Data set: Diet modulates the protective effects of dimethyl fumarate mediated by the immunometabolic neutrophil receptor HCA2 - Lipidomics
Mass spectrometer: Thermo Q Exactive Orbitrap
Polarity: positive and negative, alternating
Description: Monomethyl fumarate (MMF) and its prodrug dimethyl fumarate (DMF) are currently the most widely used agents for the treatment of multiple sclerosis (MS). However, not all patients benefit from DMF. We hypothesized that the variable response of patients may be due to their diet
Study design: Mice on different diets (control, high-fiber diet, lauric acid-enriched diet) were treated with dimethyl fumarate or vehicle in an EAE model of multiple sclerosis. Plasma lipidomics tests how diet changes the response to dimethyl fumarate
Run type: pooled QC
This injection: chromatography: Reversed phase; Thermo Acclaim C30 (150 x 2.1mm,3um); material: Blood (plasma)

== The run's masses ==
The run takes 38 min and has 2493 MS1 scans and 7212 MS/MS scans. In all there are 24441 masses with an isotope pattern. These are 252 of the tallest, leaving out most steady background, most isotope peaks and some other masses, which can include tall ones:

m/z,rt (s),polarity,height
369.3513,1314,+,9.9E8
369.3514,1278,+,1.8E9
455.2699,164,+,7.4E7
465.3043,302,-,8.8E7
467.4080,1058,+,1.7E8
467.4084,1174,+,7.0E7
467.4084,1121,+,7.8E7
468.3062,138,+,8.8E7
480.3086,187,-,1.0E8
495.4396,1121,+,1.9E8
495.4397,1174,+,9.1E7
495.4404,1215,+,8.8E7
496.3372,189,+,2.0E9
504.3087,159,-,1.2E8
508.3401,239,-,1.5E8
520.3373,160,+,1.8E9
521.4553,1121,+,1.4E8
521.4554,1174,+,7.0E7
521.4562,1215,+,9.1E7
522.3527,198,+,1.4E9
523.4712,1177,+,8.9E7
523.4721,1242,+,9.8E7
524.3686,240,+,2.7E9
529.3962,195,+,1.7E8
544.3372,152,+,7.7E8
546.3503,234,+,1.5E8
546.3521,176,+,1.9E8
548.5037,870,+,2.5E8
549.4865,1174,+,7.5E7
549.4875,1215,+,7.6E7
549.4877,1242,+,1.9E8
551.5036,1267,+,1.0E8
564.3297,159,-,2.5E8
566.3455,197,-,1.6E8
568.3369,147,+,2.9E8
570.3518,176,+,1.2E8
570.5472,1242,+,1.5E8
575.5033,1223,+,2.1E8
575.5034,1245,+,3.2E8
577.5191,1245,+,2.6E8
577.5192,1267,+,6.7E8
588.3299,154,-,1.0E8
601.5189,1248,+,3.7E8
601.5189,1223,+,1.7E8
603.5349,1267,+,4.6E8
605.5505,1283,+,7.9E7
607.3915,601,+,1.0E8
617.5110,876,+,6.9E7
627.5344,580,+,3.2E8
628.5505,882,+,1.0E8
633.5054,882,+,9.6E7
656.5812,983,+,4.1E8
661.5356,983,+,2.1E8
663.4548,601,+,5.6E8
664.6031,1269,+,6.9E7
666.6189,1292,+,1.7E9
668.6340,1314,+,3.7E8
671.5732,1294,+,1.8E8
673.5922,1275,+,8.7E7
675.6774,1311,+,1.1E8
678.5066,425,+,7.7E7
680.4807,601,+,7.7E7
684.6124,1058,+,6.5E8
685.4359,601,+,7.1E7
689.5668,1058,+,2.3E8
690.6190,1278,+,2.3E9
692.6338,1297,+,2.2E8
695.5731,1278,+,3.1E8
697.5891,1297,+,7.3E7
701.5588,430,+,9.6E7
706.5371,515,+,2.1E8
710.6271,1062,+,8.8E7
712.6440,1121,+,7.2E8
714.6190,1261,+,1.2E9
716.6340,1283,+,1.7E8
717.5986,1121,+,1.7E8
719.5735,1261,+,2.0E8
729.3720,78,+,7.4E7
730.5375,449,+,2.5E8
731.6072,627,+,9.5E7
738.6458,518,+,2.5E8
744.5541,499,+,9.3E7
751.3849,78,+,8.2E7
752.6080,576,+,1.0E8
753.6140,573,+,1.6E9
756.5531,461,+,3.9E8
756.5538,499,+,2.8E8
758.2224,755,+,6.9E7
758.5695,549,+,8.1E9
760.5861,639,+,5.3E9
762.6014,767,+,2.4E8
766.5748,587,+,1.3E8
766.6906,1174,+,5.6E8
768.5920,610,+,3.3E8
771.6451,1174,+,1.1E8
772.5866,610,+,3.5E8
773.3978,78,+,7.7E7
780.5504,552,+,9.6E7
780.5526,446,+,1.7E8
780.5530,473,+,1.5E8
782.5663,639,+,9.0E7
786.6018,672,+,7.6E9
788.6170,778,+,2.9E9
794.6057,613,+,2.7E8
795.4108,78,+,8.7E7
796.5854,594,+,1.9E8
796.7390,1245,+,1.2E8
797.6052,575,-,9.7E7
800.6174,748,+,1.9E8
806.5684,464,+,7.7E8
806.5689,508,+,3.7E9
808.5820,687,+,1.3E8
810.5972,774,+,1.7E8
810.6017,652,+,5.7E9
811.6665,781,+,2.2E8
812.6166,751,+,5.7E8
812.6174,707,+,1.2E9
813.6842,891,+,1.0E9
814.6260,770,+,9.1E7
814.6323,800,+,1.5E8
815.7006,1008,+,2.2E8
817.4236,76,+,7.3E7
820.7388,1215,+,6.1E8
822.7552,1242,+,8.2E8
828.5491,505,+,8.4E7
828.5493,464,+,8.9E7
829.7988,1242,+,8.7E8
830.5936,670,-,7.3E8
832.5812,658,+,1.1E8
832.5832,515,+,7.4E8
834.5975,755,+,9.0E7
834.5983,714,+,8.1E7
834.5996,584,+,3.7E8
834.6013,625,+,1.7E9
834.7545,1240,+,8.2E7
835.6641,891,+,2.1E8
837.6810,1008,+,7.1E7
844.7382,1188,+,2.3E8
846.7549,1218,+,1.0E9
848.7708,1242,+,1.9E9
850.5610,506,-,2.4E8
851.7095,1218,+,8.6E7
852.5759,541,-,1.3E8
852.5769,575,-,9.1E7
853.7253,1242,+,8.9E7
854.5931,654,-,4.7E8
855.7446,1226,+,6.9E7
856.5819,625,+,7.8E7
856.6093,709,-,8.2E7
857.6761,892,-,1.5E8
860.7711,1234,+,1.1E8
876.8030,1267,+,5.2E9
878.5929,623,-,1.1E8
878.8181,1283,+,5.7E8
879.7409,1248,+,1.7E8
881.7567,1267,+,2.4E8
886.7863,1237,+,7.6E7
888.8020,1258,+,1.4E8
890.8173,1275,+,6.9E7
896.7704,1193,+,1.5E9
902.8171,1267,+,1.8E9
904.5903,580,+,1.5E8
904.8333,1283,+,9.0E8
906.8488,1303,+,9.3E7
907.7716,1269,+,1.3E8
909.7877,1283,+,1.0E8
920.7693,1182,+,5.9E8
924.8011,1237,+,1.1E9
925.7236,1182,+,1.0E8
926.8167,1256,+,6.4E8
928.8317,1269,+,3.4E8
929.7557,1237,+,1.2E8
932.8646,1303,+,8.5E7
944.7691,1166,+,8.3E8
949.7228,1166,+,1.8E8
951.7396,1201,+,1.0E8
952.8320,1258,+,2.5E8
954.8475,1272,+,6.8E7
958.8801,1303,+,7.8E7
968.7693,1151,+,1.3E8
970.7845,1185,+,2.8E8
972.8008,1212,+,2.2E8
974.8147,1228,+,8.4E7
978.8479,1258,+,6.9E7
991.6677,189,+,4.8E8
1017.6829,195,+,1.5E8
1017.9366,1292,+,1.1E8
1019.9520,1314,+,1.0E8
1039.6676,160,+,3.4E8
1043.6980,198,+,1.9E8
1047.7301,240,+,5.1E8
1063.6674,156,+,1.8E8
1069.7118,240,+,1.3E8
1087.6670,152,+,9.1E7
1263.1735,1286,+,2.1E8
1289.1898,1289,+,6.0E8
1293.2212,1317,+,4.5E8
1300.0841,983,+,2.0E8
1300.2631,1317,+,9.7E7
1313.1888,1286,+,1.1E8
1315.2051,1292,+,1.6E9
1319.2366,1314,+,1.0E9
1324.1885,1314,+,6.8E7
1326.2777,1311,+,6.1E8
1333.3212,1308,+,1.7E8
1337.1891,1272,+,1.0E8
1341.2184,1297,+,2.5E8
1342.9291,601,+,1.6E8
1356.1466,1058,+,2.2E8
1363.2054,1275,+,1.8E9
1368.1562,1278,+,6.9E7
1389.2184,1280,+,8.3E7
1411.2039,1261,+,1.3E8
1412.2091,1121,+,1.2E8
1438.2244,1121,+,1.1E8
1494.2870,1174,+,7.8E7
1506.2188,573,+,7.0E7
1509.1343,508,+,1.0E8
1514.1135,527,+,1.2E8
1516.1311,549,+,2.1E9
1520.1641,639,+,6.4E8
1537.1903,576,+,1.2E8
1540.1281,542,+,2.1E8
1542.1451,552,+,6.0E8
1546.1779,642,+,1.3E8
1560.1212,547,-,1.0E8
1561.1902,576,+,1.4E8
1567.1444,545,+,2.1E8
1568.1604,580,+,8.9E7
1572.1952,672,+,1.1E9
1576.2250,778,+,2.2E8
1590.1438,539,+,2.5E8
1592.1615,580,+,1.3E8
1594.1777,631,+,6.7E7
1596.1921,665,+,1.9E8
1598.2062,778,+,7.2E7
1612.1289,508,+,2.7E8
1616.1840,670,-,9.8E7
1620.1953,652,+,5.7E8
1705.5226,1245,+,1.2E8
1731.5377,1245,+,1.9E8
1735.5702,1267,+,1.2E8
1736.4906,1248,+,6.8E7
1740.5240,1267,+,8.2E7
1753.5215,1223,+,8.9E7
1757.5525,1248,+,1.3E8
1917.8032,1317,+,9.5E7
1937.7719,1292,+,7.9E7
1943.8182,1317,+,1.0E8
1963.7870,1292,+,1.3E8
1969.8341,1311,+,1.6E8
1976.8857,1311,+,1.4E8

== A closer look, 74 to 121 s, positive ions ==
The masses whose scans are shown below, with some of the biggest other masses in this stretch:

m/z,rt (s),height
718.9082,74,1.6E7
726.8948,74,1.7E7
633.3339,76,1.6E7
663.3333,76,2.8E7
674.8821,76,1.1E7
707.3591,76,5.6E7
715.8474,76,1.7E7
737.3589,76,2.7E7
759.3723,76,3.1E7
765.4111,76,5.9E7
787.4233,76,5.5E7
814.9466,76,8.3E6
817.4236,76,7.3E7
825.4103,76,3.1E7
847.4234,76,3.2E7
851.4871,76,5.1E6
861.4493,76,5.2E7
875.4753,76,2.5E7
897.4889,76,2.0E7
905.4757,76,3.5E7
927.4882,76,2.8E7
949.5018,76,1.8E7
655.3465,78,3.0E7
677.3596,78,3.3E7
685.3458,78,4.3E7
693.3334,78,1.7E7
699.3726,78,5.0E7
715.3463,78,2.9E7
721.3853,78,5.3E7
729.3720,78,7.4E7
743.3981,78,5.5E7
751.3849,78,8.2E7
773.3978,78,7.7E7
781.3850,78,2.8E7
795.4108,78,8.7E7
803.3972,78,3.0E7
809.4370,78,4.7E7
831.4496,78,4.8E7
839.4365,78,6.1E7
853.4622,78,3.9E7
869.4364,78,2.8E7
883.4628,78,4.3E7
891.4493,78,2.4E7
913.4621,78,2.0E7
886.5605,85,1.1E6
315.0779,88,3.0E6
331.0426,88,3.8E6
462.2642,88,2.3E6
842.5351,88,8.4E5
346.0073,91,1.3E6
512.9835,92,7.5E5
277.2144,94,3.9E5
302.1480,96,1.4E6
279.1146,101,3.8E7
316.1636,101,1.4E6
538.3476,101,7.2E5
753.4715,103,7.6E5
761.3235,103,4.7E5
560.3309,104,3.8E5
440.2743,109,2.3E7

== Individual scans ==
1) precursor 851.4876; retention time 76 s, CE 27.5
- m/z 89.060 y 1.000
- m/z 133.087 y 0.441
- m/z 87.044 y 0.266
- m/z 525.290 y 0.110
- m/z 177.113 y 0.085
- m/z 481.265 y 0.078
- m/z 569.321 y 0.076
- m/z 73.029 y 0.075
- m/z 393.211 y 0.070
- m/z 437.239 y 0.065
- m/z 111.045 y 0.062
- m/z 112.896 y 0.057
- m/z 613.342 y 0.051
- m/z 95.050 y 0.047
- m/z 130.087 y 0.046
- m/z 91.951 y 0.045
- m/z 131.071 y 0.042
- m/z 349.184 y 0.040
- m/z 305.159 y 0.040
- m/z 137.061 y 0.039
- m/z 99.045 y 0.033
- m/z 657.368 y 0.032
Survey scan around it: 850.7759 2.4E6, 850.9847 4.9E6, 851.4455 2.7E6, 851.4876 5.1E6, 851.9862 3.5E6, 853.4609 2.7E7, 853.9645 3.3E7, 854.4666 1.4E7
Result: By mass alone: 89.060 C4H9O2+, 87.044 C4H7O2+, 73.029 C3H5O2+. Commonly read as 89.060 (polyethylene glycol unit), though other structures fit. No formula scored well. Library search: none. The spectrum may be mixed.

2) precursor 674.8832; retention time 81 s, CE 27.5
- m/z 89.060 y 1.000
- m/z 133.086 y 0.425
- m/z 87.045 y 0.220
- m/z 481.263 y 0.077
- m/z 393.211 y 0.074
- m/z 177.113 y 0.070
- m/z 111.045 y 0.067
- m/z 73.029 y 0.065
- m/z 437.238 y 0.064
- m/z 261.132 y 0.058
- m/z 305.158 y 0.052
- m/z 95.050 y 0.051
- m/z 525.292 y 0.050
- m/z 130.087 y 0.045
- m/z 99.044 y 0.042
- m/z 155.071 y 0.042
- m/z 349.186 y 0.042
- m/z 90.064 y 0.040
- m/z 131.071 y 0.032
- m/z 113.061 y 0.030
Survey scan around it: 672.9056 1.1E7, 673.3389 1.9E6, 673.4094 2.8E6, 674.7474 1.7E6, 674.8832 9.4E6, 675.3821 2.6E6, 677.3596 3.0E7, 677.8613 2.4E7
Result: By mass alone: 89.060 C4H9O2+, 87.045 C4H7O2+, 73.029 C3H5O2+. Commonly read as 89.060 (polyethylene glycol unit), though other structures fit. No formula scored well. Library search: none.

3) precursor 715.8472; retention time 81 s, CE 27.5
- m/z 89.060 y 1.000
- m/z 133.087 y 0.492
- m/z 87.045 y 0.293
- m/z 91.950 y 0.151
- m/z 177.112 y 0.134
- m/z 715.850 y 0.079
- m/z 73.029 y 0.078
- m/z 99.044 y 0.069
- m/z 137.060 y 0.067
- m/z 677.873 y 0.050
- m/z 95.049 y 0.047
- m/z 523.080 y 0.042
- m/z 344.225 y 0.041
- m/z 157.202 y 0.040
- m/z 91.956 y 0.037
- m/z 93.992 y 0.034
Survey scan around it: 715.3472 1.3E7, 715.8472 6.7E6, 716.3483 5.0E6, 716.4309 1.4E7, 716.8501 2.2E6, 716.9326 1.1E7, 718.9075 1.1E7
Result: By mass alone: 89.060 C4H9O2+, 87.045 C4H7O2+, 73.029 C3H5O2+. Commonly read as 89.060 (polyethylene glycol unit), though other structures fit. No formula scored well. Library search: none. The spectrum may be mixed.

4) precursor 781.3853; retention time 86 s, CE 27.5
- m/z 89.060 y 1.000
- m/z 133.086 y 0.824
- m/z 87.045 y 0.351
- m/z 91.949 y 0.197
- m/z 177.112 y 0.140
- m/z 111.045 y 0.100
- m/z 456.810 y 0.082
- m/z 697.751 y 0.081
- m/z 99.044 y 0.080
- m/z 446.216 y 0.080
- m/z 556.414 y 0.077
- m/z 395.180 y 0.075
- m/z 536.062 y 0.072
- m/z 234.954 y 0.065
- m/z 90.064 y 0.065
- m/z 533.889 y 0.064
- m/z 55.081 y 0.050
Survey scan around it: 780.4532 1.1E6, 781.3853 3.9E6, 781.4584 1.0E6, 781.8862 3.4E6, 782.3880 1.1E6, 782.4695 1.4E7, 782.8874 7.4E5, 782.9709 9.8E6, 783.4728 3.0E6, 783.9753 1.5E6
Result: By mass alone: 89.060 C4H9O2+, 87.045 C4H7O2+. Commonly read as 89.060 (polyethylene glycol unit), though other structures fit. No formula scored well. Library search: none.

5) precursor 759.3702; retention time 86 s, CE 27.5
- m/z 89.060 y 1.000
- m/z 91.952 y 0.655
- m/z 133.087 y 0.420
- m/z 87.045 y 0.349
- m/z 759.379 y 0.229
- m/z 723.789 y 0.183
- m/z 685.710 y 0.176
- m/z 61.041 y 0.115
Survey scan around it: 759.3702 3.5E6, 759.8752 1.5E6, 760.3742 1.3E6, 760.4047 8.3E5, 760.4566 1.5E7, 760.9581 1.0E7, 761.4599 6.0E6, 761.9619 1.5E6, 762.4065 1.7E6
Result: By mass alone: 89.060 C4H9O2+, 87.045 C4H7O2+. Commonly read as 89.060 (polyethylene glycol unit), though other structures fit. No formula scored well. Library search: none.

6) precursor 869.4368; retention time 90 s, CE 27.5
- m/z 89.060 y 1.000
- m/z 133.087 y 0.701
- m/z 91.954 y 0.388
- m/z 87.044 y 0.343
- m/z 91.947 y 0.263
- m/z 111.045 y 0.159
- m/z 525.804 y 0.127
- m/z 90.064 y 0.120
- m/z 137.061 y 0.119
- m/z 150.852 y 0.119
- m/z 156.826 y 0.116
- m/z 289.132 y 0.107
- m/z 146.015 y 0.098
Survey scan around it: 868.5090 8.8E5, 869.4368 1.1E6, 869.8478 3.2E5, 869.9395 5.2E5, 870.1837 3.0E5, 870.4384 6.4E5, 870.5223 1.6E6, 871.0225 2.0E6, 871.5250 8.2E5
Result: By mass alone: 111.045 C6H7O2+, 89.060 C4H9O2+, 87.044 C4H7O2+. Commonly read as 89.060 (polyethylene glycol unit), though other structures fit. No formula scored well. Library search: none.

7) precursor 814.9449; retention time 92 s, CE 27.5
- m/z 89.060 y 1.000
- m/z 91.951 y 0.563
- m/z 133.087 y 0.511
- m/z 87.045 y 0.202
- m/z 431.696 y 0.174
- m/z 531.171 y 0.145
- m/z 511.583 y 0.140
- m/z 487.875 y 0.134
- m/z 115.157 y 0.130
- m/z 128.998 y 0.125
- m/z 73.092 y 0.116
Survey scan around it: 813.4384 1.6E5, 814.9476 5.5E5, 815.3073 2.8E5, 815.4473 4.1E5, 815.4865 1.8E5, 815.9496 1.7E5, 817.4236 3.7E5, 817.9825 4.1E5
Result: By mass alone: 89.060 C4H9O2+, 87.045 C4H7O2+. Commonly read as 89.060 (polyethylene glycol unit), though other structures fit. No formula scored well. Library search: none.

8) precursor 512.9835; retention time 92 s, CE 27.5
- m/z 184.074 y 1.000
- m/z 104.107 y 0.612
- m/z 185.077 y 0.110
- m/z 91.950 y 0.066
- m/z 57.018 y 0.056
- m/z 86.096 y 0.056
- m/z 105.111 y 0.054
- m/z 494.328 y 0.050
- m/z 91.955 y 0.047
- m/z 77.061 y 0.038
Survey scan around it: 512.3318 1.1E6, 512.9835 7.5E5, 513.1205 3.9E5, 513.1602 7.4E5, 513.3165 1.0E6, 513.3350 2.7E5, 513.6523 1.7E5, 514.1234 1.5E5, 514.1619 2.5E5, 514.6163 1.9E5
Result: By mass alone: 104.107 C5H14NO+, 86.096 C5H12N+. Commonly read as 104.107 (choline), though other structures fit. No formula scored well. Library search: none. The spectrum may be mixed.

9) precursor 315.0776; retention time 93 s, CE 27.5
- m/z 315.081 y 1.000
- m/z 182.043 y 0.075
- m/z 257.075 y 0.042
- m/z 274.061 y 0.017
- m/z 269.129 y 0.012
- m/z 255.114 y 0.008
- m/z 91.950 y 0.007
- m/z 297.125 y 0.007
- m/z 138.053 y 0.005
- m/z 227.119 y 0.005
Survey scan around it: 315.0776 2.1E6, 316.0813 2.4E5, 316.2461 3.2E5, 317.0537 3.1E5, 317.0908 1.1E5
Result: Likely EDTA, O=C(O)CN(CCN(CC(=O)O)CC(=O)O)CC(=O)O (C10H16N2O8, [M+Na]+). Likely class: Carboxylic acids and derivatives.
Possible structures for C10H16N2O8 [M+Na]+ (probability):
- EDTA, O=C(O)CN(CCN(CC(=O)O)CC(=O)O)CC(=O)O (86%)
- other (14%)
Annotated peaks:
- m/z 315.081 C10H16N2NaO8+ precursor
- m/z 257.075 C8H14N2NaO6+ loss of C2H2O2
- m/z 182.043 C6H9NNaO4+
- m/z 138.053 C5H9NNaO2+

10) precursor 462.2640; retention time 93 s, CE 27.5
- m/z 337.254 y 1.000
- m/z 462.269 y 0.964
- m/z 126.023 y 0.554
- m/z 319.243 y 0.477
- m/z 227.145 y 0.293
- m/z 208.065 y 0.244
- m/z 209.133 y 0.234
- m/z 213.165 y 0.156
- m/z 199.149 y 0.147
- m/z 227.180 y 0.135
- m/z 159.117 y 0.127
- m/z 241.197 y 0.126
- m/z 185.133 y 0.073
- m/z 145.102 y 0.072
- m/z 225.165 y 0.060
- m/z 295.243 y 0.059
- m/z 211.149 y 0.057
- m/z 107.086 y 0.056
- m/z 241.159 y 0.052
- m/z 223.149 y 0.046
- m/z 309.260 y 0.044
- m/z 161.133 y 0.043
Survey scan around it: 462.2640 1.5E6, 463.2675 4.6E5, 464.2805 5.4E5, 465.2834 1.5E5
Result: Tentative composition C26H40NO4S+.
Annotated peaks:
- m/z 462.269 C26H40NO4S+ precursor
- m/z 337.254 C24H33O+
- m/z 319.243 C24H31+
- m/z 309.260 C23H33+
- m/z 295.243 C22H31+
- m/z 241.197 C18H25+
- m/z 241.159 C17H21O+
- m/z 227.180 C17H23+
- m/z 227.145 C16H19O+
- m/z 225.165 C17H21+
- m/z 223.149 C17H19+
- m/z 213.165 C16H21+
- m/z 211.149 C16H19+
- m/z 209.133 C16H17+
- m/z 208.065 C7H14NO4S+
- m/z 199.149 C15H19+
- m/z 185.133 C14H17+
- m/z 161.133 C12H17+
- m/z 159.117 C12H15+
- m/z 145.102 C11H13+
- m/z 126.023 C2H8NO3S+
- m/z 107.086 C8H11+

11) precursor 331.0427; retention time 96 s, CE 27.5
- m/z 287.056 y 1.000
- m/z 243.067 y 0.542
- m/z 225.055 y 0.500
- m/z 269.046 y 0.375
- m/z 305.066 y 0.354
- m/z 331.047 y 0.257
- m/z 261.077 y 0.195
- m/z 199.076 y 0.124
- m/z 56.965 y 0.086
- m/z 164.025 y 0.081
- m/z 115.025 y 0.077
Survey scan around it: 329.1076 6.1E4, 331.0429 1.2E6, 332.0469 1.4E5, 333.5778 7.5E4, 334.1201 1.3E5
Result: Ranked ion formulas (unconfirmed): C10H12N4O7P+, score 0.26. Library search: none.

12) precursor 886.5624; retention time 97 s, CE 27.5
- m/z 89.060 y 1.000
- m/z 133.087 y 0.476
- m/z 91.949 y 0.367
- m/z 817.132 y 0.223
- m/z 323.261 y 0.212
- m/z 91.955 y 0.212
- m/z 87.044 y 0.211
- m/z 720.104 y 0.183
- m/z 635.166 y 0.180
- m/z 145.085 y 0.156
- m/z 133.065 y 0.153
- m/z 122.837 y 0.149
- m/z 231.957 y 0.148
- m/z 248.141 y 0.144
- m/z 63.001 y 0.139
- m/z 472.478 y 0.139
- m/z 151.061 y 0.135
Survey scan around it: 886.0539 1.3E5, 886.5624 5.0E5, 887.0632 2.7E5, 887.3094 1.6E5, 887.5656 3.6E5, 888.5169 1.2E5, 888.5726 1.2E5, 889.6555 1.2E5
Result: By mass alone: 89.060 C4H9O2+, 87.044 C4H7O2+. Commonly read as 89.060 (polyethylene glycol unit), though other structures fit. No formula scored well. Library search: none.

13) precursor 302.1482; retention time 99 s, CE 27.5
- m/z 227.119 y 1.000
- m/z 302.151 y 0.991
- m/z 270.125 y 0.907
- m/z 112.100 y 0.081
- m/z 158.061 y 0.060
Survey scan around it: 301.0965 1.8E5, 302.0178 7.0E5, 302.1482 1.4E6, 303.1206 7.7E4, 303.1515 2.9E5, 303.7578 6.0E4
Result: Tentative composition C16H20N3O3+.
Annotated peaks:
- m/z 302.151 C16H20N3O3+ precursor
- m/z 270.125 C15H16N3O2+ loss of CH4O
- m/z 227.119 C14H15N2O+ loss of C2H5NO2
- m/z 158.061 C10H8NO+

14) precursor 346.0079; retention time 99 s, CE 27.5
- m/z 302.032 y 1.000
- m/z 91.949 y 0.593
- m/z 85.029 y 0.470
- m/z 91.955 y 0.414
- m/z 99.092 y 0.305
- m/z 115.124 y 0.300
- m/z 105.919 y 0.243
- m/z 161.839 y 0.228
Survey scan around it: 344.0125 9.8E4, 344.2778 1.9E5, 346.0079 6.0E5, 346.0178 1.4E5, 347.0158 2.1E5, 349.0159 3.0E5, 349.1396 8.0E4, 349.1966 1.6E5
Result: By mass alone: 115.124 C6H15N2+, 99.092 C5H11N2+, 85.029 C4H5O2+. No formula scored well. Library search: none.

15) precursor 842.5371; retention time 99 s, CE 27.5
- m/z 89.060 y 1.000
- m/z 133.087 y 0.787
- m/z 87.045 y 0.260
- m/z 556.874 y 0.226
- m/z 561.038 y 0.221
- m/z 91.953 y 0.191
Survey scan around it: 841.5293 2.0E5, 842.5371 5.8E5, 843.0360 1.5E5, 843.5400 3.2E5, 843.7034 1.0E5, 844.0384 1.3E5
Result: Tentative composition C37H80NO19+.
Annotated peaks:
- m/z 133.087 C6H13O3+
- m/z 89.060 C4H9O2+
- m/z 87.045 C4H7O2+

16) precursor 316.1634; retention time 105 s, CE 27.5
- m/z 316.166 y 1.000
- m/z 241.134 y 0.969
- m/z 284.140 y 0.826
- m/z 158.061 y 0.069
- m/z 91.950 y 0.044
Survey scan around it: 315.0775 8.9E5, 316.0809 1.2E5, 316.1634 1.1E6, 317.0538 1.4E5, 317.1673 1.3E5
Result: Ranked ion formulas (unconfirmed): C17H22N3O3+, score 0.15. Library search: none.

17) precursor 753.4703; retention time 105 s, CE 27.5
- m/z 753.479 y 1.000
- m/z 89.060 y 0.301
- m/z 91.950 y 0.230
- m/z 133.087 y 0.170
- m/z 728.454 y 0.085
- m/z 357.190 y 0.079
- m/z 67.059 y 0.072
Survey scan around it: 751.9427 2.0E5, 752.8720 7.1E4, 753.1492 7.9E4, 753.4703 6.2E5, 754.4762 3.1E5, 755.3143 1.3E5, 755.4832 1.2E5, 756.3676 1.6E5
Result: By mass alone: 133.087 C6H13O3+, 89.060 C4H9O2+. Commonly read as 133.087 (polyethylene glycol unit), 89.060 (polyethylene glycol unit), though other structures fit. No formula scored well. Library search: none.

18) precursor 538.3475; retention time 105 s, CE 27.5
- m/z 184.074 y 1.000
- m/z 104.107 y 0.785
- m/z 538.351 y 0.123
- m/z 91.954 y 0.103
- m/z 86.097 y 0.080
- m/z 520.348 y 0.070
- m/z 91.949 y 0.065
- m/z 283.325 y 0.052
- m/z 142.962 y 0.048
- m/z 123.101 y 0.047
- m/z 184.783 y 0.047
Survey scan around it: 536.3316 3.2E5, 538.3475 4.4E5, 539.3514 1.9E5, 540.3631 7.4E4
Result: Likely the lipid LPC 18:1;O (C26H52NO8P, [M+H]+).
Annotated peaks:
- m/z 538.351 C26H53NO8P+ precursor
- m/z 184.074 C5H15NO4P+
- m/z 104.107 C5H14NO+
- m/z 86.097 C5H12N+

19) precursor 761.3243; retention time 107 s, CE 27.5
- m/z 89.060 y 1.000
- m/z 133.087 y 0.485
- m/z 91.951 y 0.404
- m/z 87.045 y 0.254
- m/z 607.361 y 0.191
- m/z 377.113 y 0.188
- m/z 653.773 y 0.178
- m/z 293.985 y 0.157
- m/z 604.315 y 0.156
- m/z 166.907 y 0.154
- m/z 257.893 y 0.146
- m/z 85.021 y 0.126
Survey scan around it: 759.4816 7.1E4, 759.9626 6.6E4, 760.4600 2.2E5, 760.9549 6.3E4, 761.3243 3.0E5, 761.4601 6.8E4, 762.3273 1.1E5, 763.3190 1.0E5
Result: By mass alone: 89.060 C4H9O2+, 87.045 C4H7O2+. Commonly read as 89.060 (polyethylene glycol unit), though other structures fit. No formula scored well. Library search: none.

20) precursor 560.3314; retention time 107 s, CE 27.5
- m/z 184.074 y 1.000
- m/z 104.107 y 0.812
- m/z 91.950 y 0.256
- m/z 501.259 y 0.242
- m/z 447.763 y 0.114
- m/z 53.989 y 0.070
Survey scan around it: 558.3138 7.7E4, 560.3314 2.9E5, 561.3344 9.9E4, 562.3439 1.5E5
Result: Comes out with scan 18, and together they fit one molecule, C26H52NO8P, as [M+H]+ there and [M+Na]+ here. From this scan alone: Precursor loses C3H9N to 501.259. By mass alone: 104.107 C5H14NO+. Commonly read as 104.107 (choline), though other structures fit. No formula scored well. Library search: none.

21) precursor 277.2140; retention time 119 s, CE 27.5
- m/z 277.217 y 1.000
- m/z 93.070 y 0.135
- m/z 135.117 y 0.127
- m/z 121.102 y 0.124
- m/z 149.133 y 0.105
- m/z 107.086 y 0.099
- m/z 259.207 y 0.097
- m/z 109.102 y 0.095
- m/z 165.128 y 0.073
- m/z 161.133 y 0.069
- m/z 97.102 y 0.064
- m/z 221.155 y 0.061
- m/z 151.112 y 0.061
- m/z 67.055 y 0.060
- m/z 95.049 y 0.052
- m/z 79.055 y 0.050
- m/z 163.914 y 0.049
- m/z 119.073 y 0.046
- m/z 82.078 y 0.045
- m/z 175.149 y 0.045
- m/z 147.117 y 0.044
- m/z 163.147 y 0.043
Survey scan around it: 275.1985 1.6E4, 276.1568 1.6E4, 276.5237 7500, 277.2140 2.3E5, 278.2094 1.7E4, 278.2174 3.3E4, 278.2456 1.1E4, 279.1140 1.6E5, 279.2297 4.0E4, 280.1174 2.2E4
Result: The ion is C18H29O2+. This scan alone may not settle the call.
Annotated peaks:
- m/z 277.217 C18H29O2+ precursor
- m/z 259.207 C18H27O+ loss of H2O
- m/z 221.155 C14H21O2+ loss of C4H8
- m/z 175.149 C13H19+
- m/z 165.128 C11H17O+
- m/z 161.133 C12H17+
- m/z 151.112 C10H15O+
- m/z 149.133 C11H17+
- m/z 147.117 C11H15+
- m/z 135.117 C10H15+
- m/z 121.102 C9H13+
- m/z 109.102 C8H13+
- m/z 107.086 C8H11+
- m/z 97.102 C7H13+
- m/z 95.049 C6H7O+
- m/z 93.070 C7H9+
- m/z 79.055 C6H7+
- m/z 67.055 C5H7+

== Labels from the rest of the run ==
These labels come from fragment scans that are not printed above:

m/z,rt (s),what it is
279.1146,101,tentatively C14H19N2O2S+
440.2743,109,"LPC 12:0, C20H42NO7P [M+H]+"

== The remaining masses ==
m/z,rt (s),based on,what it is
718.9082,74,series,"probably a PEG-type polymer or detergent, in a series with steps of C2H4O"
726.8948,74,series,"probably a PEG-type polymer or detergent, in a series with steps of C2H4O"
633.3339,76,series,"probably a PEG-type polymer or detergent, in a series with steps of C2H4O"
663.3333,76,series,"probably a PEG-type polymer or detergent, in a series with steps of C2H4O"
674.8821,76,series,"probably a PEG-type polymer or detergent, in a series with steps of C2H4O"
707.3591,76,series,"probably a PEG-type polymer or detergent, in a series with steps of C2H4O"
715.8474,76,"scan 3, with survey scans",probably an isotope peak of 715.3463
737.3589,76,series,"probably a PEG-type polymer or detergent, in a series with steps of C2H4O"
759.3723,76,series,"probably a PEG-type polymer or detergent, in a series with steps of C2H4O"
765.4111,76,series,"probably a PEG-type polymer or detergent, in a series with steps of C2H4O"
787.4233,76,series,"probably a PEG-type polymer or detergent, in a series with steps of C2H4O"
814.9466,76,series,"probably a PEG-type polymer or detergent, in a series with steps of C2H4O"
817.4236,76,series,"probably a PEG-type polymer or detergent, in a series with steps of C2H4O"
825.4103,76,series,"probably a PEG-type polymer or detergent, in a series with steps of C2H4O"
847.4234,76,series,"probably a PEG-type polymer or detergent, in a series with steps of C2H4O"
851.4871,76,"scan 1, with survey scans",probably an isotope peak of 850.9860
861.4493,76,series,"probably a PEG-type polymer or detergent, in a series with steps of C2H4O"
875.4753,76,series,"probably a PEG-type polymer or detergent, in a series with steps of C2H4O"
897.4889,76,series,"probably a PEG-type polymer or detergent, in a series with steps of C2H4O"
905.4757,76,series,"probably a PEG-type polymer or detergent, in a series with steps of C2H4O"
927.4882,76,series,"probably a PEG-type polymer or detergent, in a series with steps of C2H4O"
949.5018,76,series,"probably a PEG-type polymer or detergent, in a series with steps of C2H4O"
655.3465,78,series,"probably a PEG-type polymer or detergent, in a series with steps of C2H4O"
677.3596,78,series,"probably a PEG-type polymer or detergent, in a series with steps of C2H4O"
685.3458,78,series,"probably a PEG-type polymer or detergent, in a series with steps of C2H4O"
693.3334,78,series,"probably a PEG-type polymer or detergent, in a series with steps of C2H4O"
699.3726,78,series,"probably a PEG-type polymer or detergent, in a series with steps of C2H4O"
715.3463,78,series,"probably a PEG-type polymer or detergent, in a series with steps of C2H4O"
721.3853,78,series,"probably a PEG-type polymer or detergent, in a series with steps of C2H4O"
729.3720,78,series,"probably a PEG-type polymer or detergent, in a series with steps of C2H4O"
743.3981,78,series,"probably a PEG-type polymer or detergent, in a series with steps of C2H4O"
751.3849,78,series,"probably a PEG-type polymer or detergent, in a series with steps of C2H4O"
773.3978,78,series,"probably a PEG-type polymer or detergent, in a series with steps of C2H4O"
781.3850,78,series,"probably a PEG-type polymer or detergent, in a series with steps of C2H4O"
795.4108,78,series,"probably a PEG-type polymer or detergent, in a series with steps of C2H4O"
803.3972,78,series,"probably a PEG-type polymer or detergent, in a series with steps of C2H4O"
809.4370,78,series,"probably a PEG-type polymer or detergent, in a series with steps of C2H4O"
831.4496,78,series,"probably a PEG-type polymer or detergent, in a series with steps of C2H4O"
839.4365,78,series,"probably a PEG-type polymer or detergent, in a series with steps of C2H4O"
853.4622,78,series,"probably a PEG-type polymer or detergent, in a series with steps of C2H4O"
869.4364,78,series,"probably a PEG-type polymer or detergent, in a series with steps of C2H4O"
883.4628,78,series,"probably a PEG-type polymer or detergent, in a series with steps of C2H4O"
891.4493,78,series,"probably a PEG-type polymer or detergent, in a series with steps of C2H4O"
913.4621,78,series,"probably a PEG-type polymer or detergent, in a series with steps of C2H4O"
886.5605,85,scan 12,unknown
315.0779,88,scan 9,"likely EDTA, C10H16N2O8 [M+Na]+, usually a lab contaminant"
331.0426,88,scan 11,unknown
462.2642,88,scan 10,tentatively C26H40NO4S+
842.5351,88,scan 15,tentatively C37H80NO19+
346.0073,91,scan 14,unknown
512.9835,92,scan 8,unknown
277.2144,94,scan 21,probably C18H29O2+
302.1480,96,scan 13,tentatively C16H20N3O3+
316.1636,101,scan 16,unknown
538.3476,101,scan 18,"likely LPC 18:1;O, C26H52NO8P [M+H]+"
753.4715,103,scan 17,unknown
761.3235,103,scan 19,unknown
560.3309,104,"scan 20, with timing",probably [M+Na]+ of the molecule that gives 538.3476 (likely LPC 18:1;O)

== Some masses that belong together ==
- At 101 s, 2 masses probably come from one molecule, likely LPC 18:1;O (C26H52NO8P): 538.3476 [M+H]+ and 560.3309 [M+Na]+.